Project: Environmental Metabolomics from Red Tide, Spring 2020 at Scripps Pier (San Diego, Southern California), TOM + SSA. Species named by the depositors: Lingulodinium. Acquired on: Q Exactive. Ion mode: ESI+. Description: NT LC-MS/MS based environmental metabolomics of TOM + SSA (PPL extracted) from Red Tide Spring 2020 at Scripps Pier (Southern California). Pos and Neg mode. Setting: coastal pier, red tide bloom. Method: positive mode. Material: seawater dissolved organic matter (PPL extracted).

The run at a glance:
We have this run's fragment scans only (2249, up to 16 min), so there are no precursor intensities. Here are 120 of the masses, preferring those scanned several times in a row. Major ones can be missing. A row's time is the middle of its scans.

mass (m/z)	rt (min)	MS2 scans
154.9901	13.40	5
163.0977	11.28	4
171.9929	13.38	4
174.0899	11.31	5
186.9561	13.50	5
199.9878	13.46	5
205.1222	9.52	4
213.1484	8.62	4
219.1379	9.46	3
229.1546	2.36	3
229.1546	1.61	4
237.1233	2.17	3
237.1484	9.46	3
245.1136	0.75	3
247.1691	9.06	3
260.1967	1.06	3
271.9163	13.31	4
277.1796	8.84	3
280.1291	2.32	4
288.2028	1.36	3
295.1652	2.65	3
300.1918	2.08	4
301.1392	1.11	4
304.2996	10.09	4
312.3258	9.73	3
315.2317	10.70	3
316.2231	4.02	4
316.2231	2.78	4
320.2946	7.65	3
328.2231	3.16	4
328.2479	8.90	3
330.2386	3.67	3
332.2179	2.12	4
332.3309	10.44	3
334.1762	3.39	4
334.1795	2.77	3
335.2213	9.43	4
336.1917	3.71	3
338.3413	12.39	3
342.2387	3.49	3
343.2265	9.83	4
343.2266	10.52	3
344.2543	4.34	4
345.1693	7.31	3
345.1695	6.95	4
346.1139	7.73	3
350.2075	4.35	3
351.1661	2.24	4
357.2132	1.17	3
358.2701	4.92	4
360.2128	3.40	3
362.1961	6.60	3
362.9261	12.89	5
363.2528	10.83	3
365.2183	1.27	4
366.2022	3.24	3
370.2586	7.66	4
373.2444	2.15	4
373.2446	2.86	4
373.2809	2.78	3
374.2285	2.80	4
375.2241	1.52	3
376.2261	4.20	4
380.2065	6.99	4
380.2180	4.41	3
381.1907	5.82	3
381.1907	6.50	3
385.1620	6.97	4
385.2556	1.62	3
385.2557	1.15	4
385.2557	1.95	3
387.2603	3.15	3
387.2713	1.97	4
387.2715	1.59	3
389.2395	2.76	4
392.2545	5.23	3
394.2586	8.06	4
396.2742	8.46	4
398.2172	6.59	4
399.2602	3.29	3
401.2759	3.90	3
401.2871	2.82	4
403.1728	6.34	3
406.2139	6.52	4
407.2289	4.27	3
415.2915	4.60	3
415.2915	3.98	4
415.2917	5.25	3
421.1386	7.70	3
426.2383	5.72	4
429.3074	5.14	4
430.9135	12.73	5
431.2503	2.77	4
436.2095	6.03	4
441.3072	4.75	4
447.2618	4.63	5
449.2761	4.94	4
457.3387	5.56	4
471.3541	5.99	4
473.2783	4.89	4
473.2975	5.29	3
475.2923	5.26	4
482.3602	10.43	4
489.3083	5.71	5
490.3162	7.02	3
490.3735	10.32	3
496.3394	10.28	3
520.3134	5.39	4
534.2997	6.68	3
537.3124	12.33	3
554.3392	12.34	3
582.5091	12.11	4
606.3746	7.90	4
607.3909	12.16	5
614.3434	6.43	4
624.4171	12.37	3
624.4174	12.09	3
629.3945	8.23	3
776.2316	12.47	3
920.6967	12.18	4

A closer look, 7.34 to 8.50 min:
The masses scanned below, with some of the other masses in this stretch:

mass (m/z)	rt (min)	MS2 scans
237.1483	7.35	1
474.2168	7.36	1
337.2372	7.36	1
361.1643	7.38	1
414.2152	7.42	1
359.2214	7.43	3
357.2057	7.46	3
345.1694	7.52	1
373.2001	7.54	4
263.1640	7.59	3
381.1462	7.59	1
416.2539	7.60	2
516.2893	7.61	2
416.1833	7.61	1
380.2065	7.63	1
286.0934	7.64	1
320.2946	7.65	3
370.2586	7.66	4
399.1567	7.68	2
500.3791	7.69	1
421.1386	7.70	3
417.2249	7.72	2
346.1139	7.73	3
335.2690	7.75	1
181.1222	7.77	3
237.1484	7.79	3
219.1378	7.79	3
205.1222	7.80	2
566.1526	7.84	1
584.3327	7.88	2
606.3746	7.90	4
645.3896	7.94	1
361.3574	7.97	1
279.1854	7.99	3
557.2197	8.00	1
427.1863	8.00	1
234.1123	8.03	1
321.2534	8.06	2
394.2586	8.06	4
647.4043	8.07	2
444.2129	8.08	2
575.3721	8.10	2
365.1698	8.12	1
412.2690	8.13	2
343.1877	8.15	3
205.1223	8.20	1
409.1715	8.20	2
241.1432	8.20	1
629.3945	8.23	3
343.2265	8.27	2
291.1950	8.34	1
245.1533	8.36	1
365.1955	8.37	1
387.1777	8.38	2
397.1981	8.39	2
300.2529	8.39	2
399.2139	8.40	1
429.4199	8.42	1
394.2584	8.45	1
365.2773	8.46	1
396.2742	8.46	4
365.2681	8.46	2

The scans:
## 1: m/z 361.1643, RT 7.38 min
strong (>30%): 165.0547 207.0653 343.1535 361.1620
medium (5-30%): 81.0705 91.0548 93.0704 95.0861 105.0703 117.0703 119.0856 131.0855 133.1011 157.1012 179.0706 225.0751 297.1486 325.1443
Mass differences fit H2O to 343.1535, 2 H2O to 325.1443, CH2O2 + H2O to 297.1486. Low-mass fragments fit 157.1012 C12H13+, 133.1011 C10H13+, 131.0855 C10H11+, 119.0856 C9H11+, 117.0703 C9H9+, 105.0703 C8H9+, 95.0861 C7H11+, 93.0704 C7H9+, 91.0548 C7H7+, 81.0705 C6H9+. No confident formula. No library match.

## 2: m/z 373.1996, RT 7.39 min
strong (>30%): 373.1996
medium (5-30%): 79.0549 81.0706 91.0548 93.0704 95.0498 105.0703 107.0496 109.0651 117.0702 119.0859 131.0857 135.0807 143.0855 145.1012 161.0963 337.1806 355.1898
Mass differences fit H2O to 355.1898. Low-mass fragments fit 145.1012 C11H13+, 143.0855 C11H11+, 135.0807 C9H11O+, 131.0857 C10H11+, 119.0859 C9H11+, 117.0702 C9H9+, 109.0651 C7H9O+, 107.0496 C7H7O+, 105.0703 C8H9+, 95.0498 C6H7O+, 93.0704 C7H9+, 91.0548 C7H7+. No confident formula. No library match.

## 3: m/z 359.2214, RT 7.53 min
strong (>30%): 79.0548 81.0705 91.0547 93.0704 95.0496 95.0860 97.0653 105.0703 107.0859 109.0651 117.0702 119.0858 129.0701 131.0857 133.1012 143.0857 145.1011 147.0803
Likely formula C22H30O4 ([M+H]+, ion C22H31O4+). (p = 0.96).
Chance of each structure for C22H30O4 [M+H]+: Canrenoic acid, CC12CCC(=O)C=C1C=CC1C2CCC2(C)C1CCC2(O)CCC(=O)O: 0.24; 13-epi-13-J4-NeuroP, CCC1C(=O)C=CC1C=CC(O)CC=CCC=CCC=CCCC(=O)O: 0.04; other: 0.72
Peak formulas, by exact mass: m/z 79.0548 C6H7+; m/z 81.0705 C6H9+; m/z 91.0547 C7H7+; m/z 93.0704 C7H9+; m/z 95.0496 C6H7O+; m/z 95.0860 C7H11+; m/z 97.0653 C6H9O+; m/z 105.0703 C8H9+; m/z 107.0859 C8H11+; m/z 109.0651 C7H9O+; m/z 117.0702 C9H9+; m/z 119.0858 C9H11+; m/z 129.0701 C10H9+; m/z 131.0857 C10H11+; m/z 133.1012 C10H13+; m/z 143.0857 C11H11+; m/z 145.1011 C11H13+; m/z 147.0803 C10H11O+

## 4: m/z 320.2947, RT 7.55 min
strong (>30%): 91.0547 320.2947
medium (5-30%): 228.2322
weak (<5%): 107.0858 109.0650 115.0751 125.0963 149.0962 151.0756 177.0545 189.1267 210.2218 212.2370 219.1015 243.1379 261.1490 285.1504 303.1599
Composition C21H38NO+; not identified further. (p = 1.00). Class: Benzene and substituted derivatives.
Chance of each structure for C21H38NO [M]+: benzyl-(2-hydroxydodecyl)-dimethylazanium, CCCCCCCCCCC(O)C[N+](C)(C)Cc1ccccc1: 0.18; benzyl-(12-hydroxydodecyl)-dimethylazanium, C[N+](C)(CCCCCCCCCCCCO)Cc1ccccc1: 0.12; benzyl-(11-hydroxydodecyl)-dimethylazanium, CC(O)CCCCCCCCCC[N+](C)(C)Cc1ccccc1: 0.05; other: 0.65
Peak formulas, by exact mass: m/z 91.0547 C7H7+; m/z 228.2322 C14H30NO+ (loss of C7H8); m/z 320.2947 precursor

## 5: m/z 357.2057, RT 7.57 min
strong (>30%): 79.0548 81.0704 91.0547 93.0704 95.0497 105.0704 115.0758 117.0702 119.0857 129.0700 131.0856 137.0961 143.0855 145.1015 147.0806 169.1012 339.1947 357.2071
Composition C22H29O4+; not identified further. (p = 1.00).
Peak formulas, by exact mass: m/z 79.0548 C6H7+; m/z 81.0704 C6H9+; m/z 91.0547 C7H7+; m/z 93.0704 C7H9+; m/z 95.0497 C6H7O+; m/z 105.0704 C8H9+; m/z 115.0758 C6H11O2+; m/z 117.0702 C9H9+; m/z 119.0857 C9H11+; m/z 129.0700 C10H9+; m/z 131.0856 C10H11+; m/z 137.0961 C9H13O+; m/z 143.0855 C11H11+; m/z 145.1015 C11H13+; m/z 147.0806 C10H11O+; m/z 169.1012 C13H13+; m/z 357.2071 precursor

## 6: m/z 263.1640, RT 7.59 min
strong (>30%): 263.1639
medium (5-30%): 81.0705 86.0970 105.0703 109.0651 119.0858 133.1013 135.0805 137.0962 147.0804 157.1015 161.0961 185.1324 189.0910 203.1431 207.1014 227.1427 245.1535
Mass differences fit H2O to 245.1535, 2 H2O to 227.1427, C4H8 to 207.1014, C2H4O2 to 203.1431. Low-mass fragments fit 161.0961 C11H13O+, 157.1015 C12H13+, 147.0804 C10H11O+, 137.0962 C9H13O+, 135.0805 C9H11O+, 133.1013 C10H13+, 119.0858 C9H11+, 109.0651 C7H9O+, 105.0703 C8H9+, 86.0970 C5H12N+, 81.0705 C6H9+. No confident formula. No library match.

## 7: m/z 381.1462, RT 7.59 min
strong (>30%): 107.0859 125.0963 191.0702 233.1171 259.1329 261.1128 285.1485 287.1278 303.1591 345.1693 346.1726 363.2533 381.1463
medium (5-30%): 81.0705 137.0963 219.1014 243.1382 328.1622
Mass differences fit HCl to 345.1693. Low-mass fragments fit 137.0963 C9H13O+, 125.0963 C8H13O+, 107.0859 C8H11+. No confident formula. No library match.

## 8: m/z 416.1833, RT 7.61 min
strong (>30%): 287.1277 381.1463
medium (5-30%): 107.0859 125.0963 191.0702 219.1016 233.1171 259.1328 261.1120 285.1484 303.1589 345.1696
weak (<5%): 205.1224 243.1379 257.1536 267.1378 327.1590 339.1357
Likely formula C20H27ClO6 ([M+NH4]+, ion C20H31ClNO6+). This ion alone may not settle the call. (p = 0.80).
Peak formulas, by exact mass: m/z 107.0859 C8H11+; m/z 125.0963 C8H13O+; m/z 191.0702 C11H11O3+; m/z 219.1016 C13H15O3+; m/z 233.1171 C14H17O3+; m/z 257.1536 C17H21O2+; m/z 285.1484 C18H21O3+; m/z 287.1277 C17H19O4+; m/z 303.1589 C18H23O4+; m/z 339.1357 C18H24ClO4+ (loss of C2H7NO2); m/z 381.1463 C20H26ClO5+ (loss of H2O + NH3)

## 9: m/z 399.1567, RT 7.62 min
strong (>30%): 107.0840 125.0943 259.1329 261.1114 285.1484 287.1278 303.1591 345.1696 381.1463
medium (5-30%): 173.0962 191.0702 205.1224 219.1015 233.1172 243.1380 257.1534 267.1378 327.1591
Elutes with scan 8, and the two masses fit one molecule, C20H27ClO6, as [M+NH4]+ there and [M+H]+ here. From this scan alone: Likely calcium adduct ion: CaC17H29NO7+. (p = 0.50)

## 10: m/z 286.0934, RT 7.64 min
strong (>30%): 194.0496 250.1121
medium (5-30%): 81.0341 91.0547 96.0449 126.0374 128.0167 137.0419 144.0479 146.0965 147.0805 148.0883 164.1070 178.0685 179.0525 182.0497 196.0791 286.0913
Low-mass fragments fit 164.1070 C10H14NO+, 147.0805 C10H11O+, 146.0965 C10H12N+, 96.0449 C5H6NO+, 91.0547 C7H7+, 81.0341 C5H5O+. No confident formula. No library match.

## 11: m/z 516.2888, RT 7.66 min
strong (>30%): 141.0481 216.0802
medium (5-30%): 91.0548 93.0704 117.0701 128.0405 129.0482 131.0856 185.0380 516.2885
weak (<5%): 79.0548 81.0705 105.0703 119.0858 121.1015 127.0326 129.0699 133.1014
Low-mass fragments fit 131.0856 C10H11+, 117.0701 C9H9+, 93.0704 C7H9+, 91.0548 C7H7+. Formula candidates: C28H42N3O4S+ 0.41. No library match.

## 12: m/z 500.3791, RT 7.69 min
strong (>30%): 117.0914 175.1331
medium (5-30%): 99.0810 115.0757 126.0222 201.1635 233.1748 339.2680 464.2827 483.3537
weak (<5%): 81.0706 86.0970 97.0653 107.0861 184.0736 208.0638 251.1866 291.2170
[M+NH4]+ of C24H50O9; probably PPG (8), CC(O)COC(C)COC(C)COC(C)COC(C)COC(C)COC(C)COC(C)CO or a near isomer. (p = 0.82). Class: Organooxygen compounds.
Chance of each structure for C24H50O9 [M+NH4]+: PPG (8), CC(O)COC(C)COC(C)COC(C)COC(C)COC(C)COC(C)COC(C)CO: 0.21; other: 0.79
Peak formulas, by exact mass: m/z 81.0706 C6H9+; m/z 99.0810 C6H11O+; m/z 107.0861 C8H11+; m/z 115.0757 C6H11O2+; m/z 117.0914 C6H13O2+; m/z 175.1331 C9H19O3+; m/z 201.1635 C15H21+; m/z 233.1748 C12H25O4+; m/z 483.3537 C24H51O9+ (loss of NH3)

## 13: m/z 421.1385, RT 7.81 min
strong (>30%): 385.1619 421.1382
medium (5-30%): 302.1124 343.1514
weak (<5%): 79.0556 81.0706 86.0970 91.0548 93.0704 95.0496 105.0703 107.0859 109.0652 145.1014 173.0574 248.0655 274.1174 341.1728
Likely formula C20H27ClO6 ([M+Na]+, ion C20H27ClNaO6+). (p = 0.85).
Chance of each structure for C20H27ClO6 [M+Na]+: CC(C)C1(O)C(Cl)C2OC23C2(C)CCC4=C(COC4=O)C2CCC3(O)C1O: 0.20; CC(C)C1C(Cl)C2OC23C2(C)CC(O)C4C(=O)OCC4C2CC2OC23C1O: 0.17; CC(C)C1C(Cl)C2OC23C2(C)CC(O)C4=C(COC4=O)C2CCC3(O)C1O: 0.10; C=C1CCC(O)C2(C)C=CC(=O)C(C)C2C(O)C2(O)C(C)C(=O)OC2C1Cl: 0.06; other: 0.47
Peak formulas, by exact mass: m/z 173.0574 C9H10NaO2+; m/z 302.1124 C15H19NaO5+•; m/z 343.1514 C18H24NaO5+ (loss of C2H3ClO); m/z 385.1619 C20H26NaO6+ (loss of HCl); m/z 421.1382 precursor

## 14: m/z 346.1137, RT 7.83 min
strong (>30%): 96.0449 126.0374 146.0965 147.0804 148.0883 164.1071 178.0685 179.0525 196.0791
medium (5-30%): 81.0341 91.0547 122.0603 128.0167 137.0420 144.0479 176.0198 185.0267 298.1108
Likely formula C15H23NO4S2 ([M+H]+, ion C15H24NO4S2+). (p = 0.87).
Peak formulas, by exact mass: m/z 81.0341 C5H5O+; m/z 91.0547 C7H7+; m/z 96.0449 C5H6NO+; m/z 122.0603 C7H8NO+; m/z 126.0374 C6H8NS+; m/z 128.0167 C5H6NOS+; m/z 137.0420 C8H9S+; m/z 144.0479 C6H10NOS+; m/z 146.0965 C10H12N+; m/z 147.0804 C10H11O+; m/z 148.0883 C10H12O+•; m/z 164.1071 C10H14NO+; m/z 176.0198 C6H10NOS2+; m/z 178.0685 C10H12NS+; m/z 179.0525 C10H11OS+; m/z 185.0267 C8H9O3S+; m/z 196.0791 C10H14NOS+; m/z 298.1108 C14H20NO4S+ (loss of CH4S)

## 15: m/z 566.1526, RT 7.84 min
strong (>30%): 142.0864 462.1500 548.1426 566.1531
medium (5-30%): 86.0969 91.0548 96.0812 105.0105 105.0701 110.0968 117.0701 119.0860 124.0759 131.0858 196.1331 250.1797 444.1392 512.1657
Mass differences fit H2O to 548.1426. Low-mass fragments fit 142.0864 C7H12NO2+, 131.0858 C10H11+, 124.0759 C7H10NO+, 119.0860 C9H11+, 117.0701 C9H9+, 110.0968 C7H12N+, 105.0701 C8H9+, 96.0812 C6H10N+, 91.0548 C7H7+, 86.0969 C5H12N+. No confident formula. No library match.

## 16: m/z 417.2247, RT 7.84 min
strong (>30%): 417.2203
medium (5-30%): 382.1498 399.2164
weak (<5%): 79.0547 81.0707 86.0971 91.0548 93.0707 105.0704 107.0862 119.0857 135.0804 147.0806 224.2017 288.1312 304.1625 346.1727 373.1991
Low-mass fragments fit 135.0804 C9H11O+, 119.0857 C9H11+, 107.0862 C8H11+, 105.0704 C8H9+, 91.0548 C7H7+, 79.0547 C6H7+. No confident formula. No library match.

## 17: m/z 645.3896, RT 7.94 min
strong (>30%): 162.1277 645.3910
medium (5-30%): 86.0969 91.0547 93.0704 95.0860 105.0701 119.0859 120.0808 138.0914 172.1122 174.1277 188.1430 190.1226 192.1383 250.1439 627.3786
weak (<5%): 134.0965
Formula candidates: C39H53N2O6+ 0.72. The first would be C39H52N2O6 as [M+H]+. Under C39H53N2O6+: assigned ions: 627.3786 C39H51N2O5+, 250.1439 C14H20NO3+, 192.1383 C12H18NO+, 190.1226 C12H16NO+, 188.1430 C13H18N+, 174.1277 C12H16N+, 172.1122 C12H14N+, 162.1277 C11H16N+, 138.0914 C8H12NO+, 134.0965 C9H12N+, 119.0859 C9H11+, 105.0701 C8H9+, 95.0860 C7H11+, 93.0704 C7H9+, 91.0547 C7H7+, 86.0969 C5H12N+. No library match.

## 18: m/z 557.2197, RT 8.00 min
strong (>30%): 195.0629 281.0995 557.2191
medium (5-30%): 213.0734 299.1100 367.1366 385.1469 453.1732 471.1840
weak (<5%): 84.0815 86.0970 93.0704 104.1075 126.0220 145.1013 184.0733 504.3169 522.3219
[M+Na]+ of C24H38O13, probably CC(O)CC(=O)OC(C)CC(=O)OC(C)CC(=O)OC(C)CC(=O)OC(C)CC(=O)OC(C)CC(=O)O. (p = 0.78). Class: Carboxylic acids and derivatives.
Chance of each structure for C24H38O13 [M+Na]+: CC(O)CC(=O)OC(C)CC(=O)OC(C)CC(=O)OC(C)CC(=O)OC(C)CC(=O)OC(C)CC(=O)O: 0.78; other: 0.22
Peak formulas, by exact mass: m/z 195.0629 C8H12NaO4+; m/z 213.0734 C8H14NaO5+; m/z 281.0995 C12H18NaO6+; m/z 299.1100 C12H20NaO7+; m/z 367.1366 C16H24NaO8+; m/z 385.1469 C16H26NaO9+; m/z 453.1732 C20H30NaO10+; m/z 471.1840 C20H32NaO11+ (loss of C4H6O2); m/z 557.2191 precursor

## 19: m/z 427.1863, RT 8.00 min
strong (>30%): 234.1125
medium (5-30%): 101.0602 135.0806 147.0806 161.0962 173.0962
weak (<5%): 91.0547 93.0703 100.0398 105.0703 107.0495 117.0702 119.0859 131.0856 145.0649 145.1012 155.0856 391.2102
[M+H]+ of C23H26N2O6; best candidate, uncertain: CC(C)(c1ccc(OCC2CNC(=O)O2)cc1)c1ccc(OCC2CNC(=O)O2)cc1. (p = 0.53).
Chance of each structure for C23H26N2O6 [M+H]+: CC(C)(c1ccc(OCC2CNC(=O)O2)cc1)c1ccc(OCC2CNC(=O)O2)cc1: 0.53; other: 0.47
Peak formulas, by exact mass: m/z 101.0602 C5H9O2+; m/z 135.0806 C9H11O+; m/z 145.1012 C11H13+; m/z 147.0806 C10H11O+; m/z 161.0962 C11H13O+; m/z 173.0962 C12H13O+; m/z 234.1125 C13H16NO3+

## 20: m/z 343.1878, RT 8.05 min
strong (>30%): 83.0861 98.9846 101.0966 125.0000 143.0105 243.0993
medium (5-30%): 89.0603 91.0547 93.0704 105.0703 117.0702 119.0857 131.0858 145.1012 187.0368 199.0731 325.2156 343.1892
[M+H]+ of C14H31O7P; best candidate, uncertain: bis(2-butoxyethyl) 2-hydroxyethyl phosphate, CCCCOCCOP(=O)(OCCO)OCCOCCCC. (p = 0.59). Class: Organic phosphoric acids and derivatives.
Chance of each structure for C14H31O7P [M+H]+: bis(2-butoxyethyl) 2-hydroxyethyl phosphate, CCCCOCCOP(=O)(OCCO)OCCOCCCC: 0.59; CCCCOCCOCCOP(=O)(O)OCCOCCCC (in silico): 0.05; other: 0.36
Peak formulas, by exact mass: m/z 83.0861 C6H11+; m/z 89.0603 C4H9O2+; m/z 91.0547 C7H7+; m/z 93.0704 C7H9+; m/z 98.9846 H4O4P+; m/z 101.0966 C6H13O+; m/z 105.0703 C8H9+; m/z 117.0702 C9H9+; m/z 119.0857 C9H11+; m/z 125.0000 C2H6O4P+; m/z 131.0858 C10H11+; m/z 143.0105 C2H8O5P+; m/z 145.1012 C11H13+; m/z 187.0368 C4H12O6P+; m/z 199.0731 C6H16O5P+; m/z 243.0993 C8H20O6P+; m/z 343.1892 precursor

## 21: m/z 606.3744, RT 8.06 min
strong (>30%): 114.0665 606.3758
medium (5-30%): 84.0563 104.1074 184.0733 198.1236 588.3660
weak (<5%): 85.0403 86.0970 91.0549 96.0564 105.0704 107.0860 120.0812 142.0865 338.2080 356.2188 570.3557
Ion formula probably C32H52N3O8+. (p = 0.61).
Peak formulas, by exact mass: m/z 84.0563 C3H6N3+; m/z 85.0403 C3H5N2O+; m/z 86.0970 C5H12N+; m/z 91.0549 C7H7+; m/z 96.0564 C4H6N3+; m/z 104.1074 C5H14NO+; m/z 105.0704 C8H9+; m/z 107.0860 C8H11+; m/z 114.0665 C4H8N3O+; m/z 142.0865 C7H12NO2+; m/z 198.1236 C9H16N3O2+; m/z 338.2080 C17H28N3O4+; m/z 356.2188 C17H30N3O5+; m/z 570.3557 C32H48N3O6+ (loss of 2 H2O); m/z 588.3660 C32H50N3O7+ (loss of H2O); m/z 606.3758 precursor

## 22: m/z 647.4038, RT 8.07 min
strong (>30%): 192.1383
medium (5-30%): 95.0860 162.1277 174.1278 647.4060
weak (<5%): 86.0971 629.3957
Low-mass fragments fit 174.1278 C12H16N+, 162.1277 C11H16N+, 95.0860 C7H11+. Formula candidates: C39H55N2O6+ 0.16. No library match.

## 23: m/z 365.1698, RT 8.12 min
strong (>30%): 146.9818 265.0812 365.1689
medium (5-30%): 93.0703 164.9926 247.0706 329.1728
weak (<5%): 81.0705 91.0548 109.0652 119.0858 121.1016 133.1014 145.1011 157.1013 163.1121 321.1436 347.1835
Comes out with scan 20, and the two masses fit one molecule, C14H31O7P, as [M+H]+ there and [M+Na]+ here. So this ion is probably C14H31NaO7P+.
Chance of each structure for C14H31O7P [M+Na]+: bis(2-butoxyethyl) 2-hydroxyethyl phosphate, CCCCOCCOP(=O)(OCCO)OCCOCCCC: 0.38; other: 0.62
Peak formulas, by exact mass: m/z 81.0705 C6H9+; m/z 91.0548 C7H7+; m/z 93.0703 C7H9+; m/z 109.0652 C7H9O+; m/z 119.0858 C9H11+; m/z 121.1016 C9H13+; m/z 133.1014 C10H13+; m/z 145.1011 C11H13+; m/z 146.9818 C2H5NaO4P+; m/z 157.1013 C12H13+; m/z 163.1121 C11H15O+; m/z 164.9926 C2H7NaO5P+; m/z 247.0706 C8H17NaO5P+; m/z 265.0812 C8H19NaO6P+; m/z 321.1436 C12H27NaO6P+ (loss of C2H4O); m/z 329.1728 C13H30O7P+ (loss of CHNa); m/z 365.1689 precursor

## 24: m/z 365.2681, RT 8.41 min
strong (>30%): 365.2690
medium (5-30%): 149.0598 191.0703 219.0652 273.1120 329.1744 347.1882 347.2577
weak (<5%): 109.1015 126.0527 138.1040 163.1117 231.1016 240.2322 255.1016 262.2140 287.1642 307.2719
Likely formula C22H36O4 ([M+H]+, ion C22H37O4+). (p = 0.76).
Peak formulas, by exact mass: m/z 109.1015 C8H13+; m/z 149.0598 C9H9O2+; m/z 163.1117 C11H15O+; m/z 191.0703 C11H11O3+; m/z 347.2577 C22H35O3+ (loss of H2O); m/z 365.2690 precursor

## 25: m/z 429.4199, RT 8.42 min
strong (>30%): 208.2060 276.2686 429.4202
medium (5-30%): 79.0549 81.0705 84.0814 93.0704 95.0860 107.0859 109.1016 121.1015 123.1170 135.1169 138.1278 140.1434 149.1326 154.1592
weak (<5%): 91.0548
Tentatively CC(C)=CCNCCCCN(CC=C(C)C)CC1C(C)=CCC2C(C)(C)CCCC12C or a related isomer (C29H52N2, [M+H]+). (p = 0.51).
Chance of each structure for C29H52N2 [M+H]+: CC(C)=CCNCCCCN(CC=C(C)C)CC1C(C)=CCC2C(C)(C)CCCC12C: 0.19; CC(C)=CCCC(C)=CCCC(C)=CCNCCCCNCC=C(C)CCC=C(C)C (in silico): 0.10; other: 0.71
Peak formulas, by exact mass: m/z 79.0549 C6H7+; m/z 81.0705 C6H9+; m/z 84.0814 C5H10N+; m/z 91.0548 C7H7+; m/z 93.0704 C7H9+; m/z 95.0860 C7H11+; m/z 107.0859 C8H11+; m/z 109.1016 C8H13+; m/z 121.1015 C9H13+; m/z 123.1170 C9H15+; m/z 135.1169 C10H15+; m/z 138.1278 C9H16N+; m/z 140.1434 C9H18N+; m/z 149.1326 C11H17+; m/z 154.1592 C10H20N+; m/z 208.2060 C14H26N+; m/z 276.2686 C19H34N+; m/z 429.4202 precursor

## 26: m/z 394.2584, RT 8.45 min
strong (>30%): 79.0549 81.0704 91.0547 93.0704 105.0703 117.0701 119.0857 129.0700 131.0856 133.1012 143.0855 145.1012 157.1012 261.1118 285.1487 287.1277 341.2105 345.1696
Likely formula C22H32O5 ([M+NH4]+, ion C22H36NO5+). (p = 0.91).
Peak formulas, by exact mass: m/z 79.0549 C6H7+; m/z 81.0704 C6H9+; m/z 91.0547 C7H7+; m/z 93.0704 C7H9+; m/z 105.0703 C8H9+; m/z 117.0701 C9H9+; m/z 119.0857 C9H11+; m/z 129.0700 C10H9+; m/z 131.0856 C10H11+; m/z 133.1012 C10H13+; m/z 143.0855 C11H11+; m/z 145.1012 C11H13+; m/z 157.1012 C12H13+

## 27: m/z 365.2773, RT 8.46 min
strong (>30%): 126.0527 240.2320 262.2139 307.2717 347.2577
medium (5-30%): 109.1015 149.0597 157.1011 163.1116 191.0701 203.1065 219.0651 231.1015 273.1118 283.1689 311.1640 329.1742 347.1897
Low-mass fragments fit 163.1116 C11H15O+, 157.1011 C12H13+, 109.1015 C8H13+. No confident formula. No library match.

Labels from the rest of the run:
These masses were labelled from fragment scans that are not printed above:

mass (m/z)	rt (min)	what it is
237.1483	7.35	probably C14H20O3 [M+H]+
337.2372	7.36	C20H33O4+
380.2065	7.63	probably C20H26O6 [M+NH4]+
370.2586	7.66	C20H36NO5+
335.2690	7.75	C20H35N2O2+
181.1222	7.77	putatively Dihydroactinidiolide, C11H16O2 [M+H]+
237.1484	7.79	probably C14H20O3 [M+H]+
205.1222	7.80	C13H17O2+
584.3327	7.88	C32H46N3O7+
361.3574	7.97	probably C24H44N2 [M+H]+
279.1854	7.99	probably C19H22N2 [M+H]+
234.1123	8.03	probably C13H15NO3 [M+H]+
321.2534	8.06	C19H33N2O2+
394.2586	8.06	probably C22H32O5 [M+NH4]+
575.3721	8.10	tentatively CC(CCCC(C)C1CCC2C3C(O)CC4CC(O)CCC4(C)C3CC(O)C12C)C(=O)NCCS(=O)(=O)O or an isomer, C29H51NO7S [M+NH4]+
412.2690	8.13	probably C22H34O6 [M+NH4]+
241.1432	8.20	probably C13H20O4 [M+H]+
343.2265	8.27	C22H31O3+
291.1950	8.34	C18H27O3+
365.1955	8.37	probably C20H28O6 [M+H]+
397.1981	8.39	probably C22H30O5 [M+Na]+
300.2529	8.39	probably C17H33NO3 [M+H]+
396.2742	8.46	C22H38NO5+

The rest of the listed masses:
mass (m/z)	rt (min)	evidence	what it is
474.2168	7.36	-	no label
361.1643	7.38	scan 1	no label
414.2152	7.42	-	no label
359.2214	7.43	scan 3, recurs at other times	probably C22H30O4 [M+H]+ (perhaps background, or a peak's tail)
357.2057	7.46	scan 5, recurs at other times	C22H29O4+ (perhaps background, or a peak's tail)
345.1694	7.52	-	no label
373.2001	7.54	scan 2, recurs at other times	no label (perhaps background, or a peak's tail)
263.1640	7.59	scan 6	no label
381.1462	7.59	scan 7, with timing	probably [M+H-H2O]+ of the molecule that gives 416.1833 (C20H27ClO6)
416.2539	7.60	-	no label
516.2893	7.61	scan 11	no label
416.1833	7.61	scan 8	probably C20H27ClO6 [M+NH4]+
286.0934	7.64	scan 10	no label
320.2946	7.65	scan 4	C21H38NO+
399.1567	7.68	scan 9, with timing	probably [M+H]+ of the molecule that gives 416.1833 (C20H27ClO6)
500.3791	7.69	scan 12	likely PPG (8) or an isomer, C24H50O9 [M+NH4]+, usually a lab contaminant
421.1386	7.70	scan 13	probably C20H27ClO6 [M+Na]+
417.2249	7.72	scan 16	no label
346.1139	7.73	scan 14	probably C15H23NO4S2 [M+H]+
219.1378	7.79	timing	probably [M+H-H2O]+ of the molecule that gives 237.1484 (C14H20O3)
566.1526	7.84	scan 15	no label
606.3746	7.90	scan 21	tentatively C32H52N3O8+
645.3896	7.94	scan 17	no label
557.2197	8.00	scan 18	likely CC(O)CC(=O)OC(C)CC(=O)OC(C)CC(=O)OC(C)CC(=O)OC(C)CC(=O)OC(C)CC(=O)O, C24H38O13 [M+Na]+, usually a lab contaminant
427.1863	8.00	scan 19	tentatively CC(C)(c1ccc(OCC2CNC(=O)O2)cc1)c1ccc(OCC2CNC(=O)O2)cc1, C23H26N2O6 [M+H]+, usually a lab contaminant
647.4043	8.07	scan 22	no label
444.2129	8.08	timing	probably [M+NH4]+ of the molecule that gives 427.1863 (C23H26N2O6), usually a lab contaminant
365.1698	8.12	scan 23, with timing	probably [M+Na]+ of the molecule that gives 343.1877 (tentatively bis(2-butoxyethyl) 2-hydroxyethyl phosphate), usually a lab contaminant
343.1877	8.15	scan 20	tentatively bis(2-butoxyethyl) 2-hydroxyethyl phosphate, C14H31O7P [M+H]+, usually a lab contaminant
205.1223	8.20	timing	probably [M+H-2H2O]+ of the molecule that gives 241.1432 (C13H20O4)
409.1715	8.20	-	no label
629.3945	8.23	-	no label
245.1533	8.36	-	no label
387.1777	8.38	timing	probably [M+Na]+ of the molecule that gives 365.1955 (C20H28O6)
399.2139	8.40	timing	probably [M+Na]+ of the molecule that gives 394.2584 (C22H32O5)
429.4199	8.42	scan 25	tentatively CC(C)=CCNCCCCN(CC=C(C)C)CC1C(C)=CCC2C(C)(C)CCCC12C or an isomer, C29H52N2 [M+H]+
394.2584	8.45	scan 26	probably C22H32O5 [M+NH4]+
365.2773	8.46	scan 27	no label
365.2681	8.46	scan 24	probably C22H36O4 [M+H]+

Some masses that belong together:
- At 7.61 min, 3 masses probably come from one molecule, C20H27ClO6: 416.1833 [M+NH4]+, 399.1567 [M+H]+ and 381.1462 [M+H-H2O]+.
- At 7.79 min, 2 masses probably come from one molecule, C14H20O3: 237.1484 [M+H]+ and 219.1378 [M+H-H2O]+.
- At 8.00 min, 2 masses probably come from one molecule, tentatively CC(C)(c1ccc(OCC2CNC(=O)O2)cc1)c1ccc(OCC2CNC(=O)O2)cc1 (C23H26N2O6), usually a lab contaminant: 427.1863 [M+H]+ and 444.2129 [M+NH4]+.
- At 8.15 min, 2 masses probably come from one molecule, tentatively bis(2-butoxyethyl) 2-hydroxyethyl phosphate (C14H31O7P), usually a lab contaminant: 343.1877 [M+H]+ and 365.1698 [M+Na]+.
- At 8.20 min, 2 masses probably come from one molecule, C13H20O4: 241.1432 [M+H]+ and 205.1223 [M+H-2H2O]+.
- At 8.37 min, 2 masses probably come from one molecule, C20H28O6: 365.1955 [M+H]+ and 387.1777 [M+Na]+.
- At 8.45 min, 2 masses probably come from one molecule, C22H32O5: 394.2584 [M+NH4]+ and 399.2139 [M+Na]+.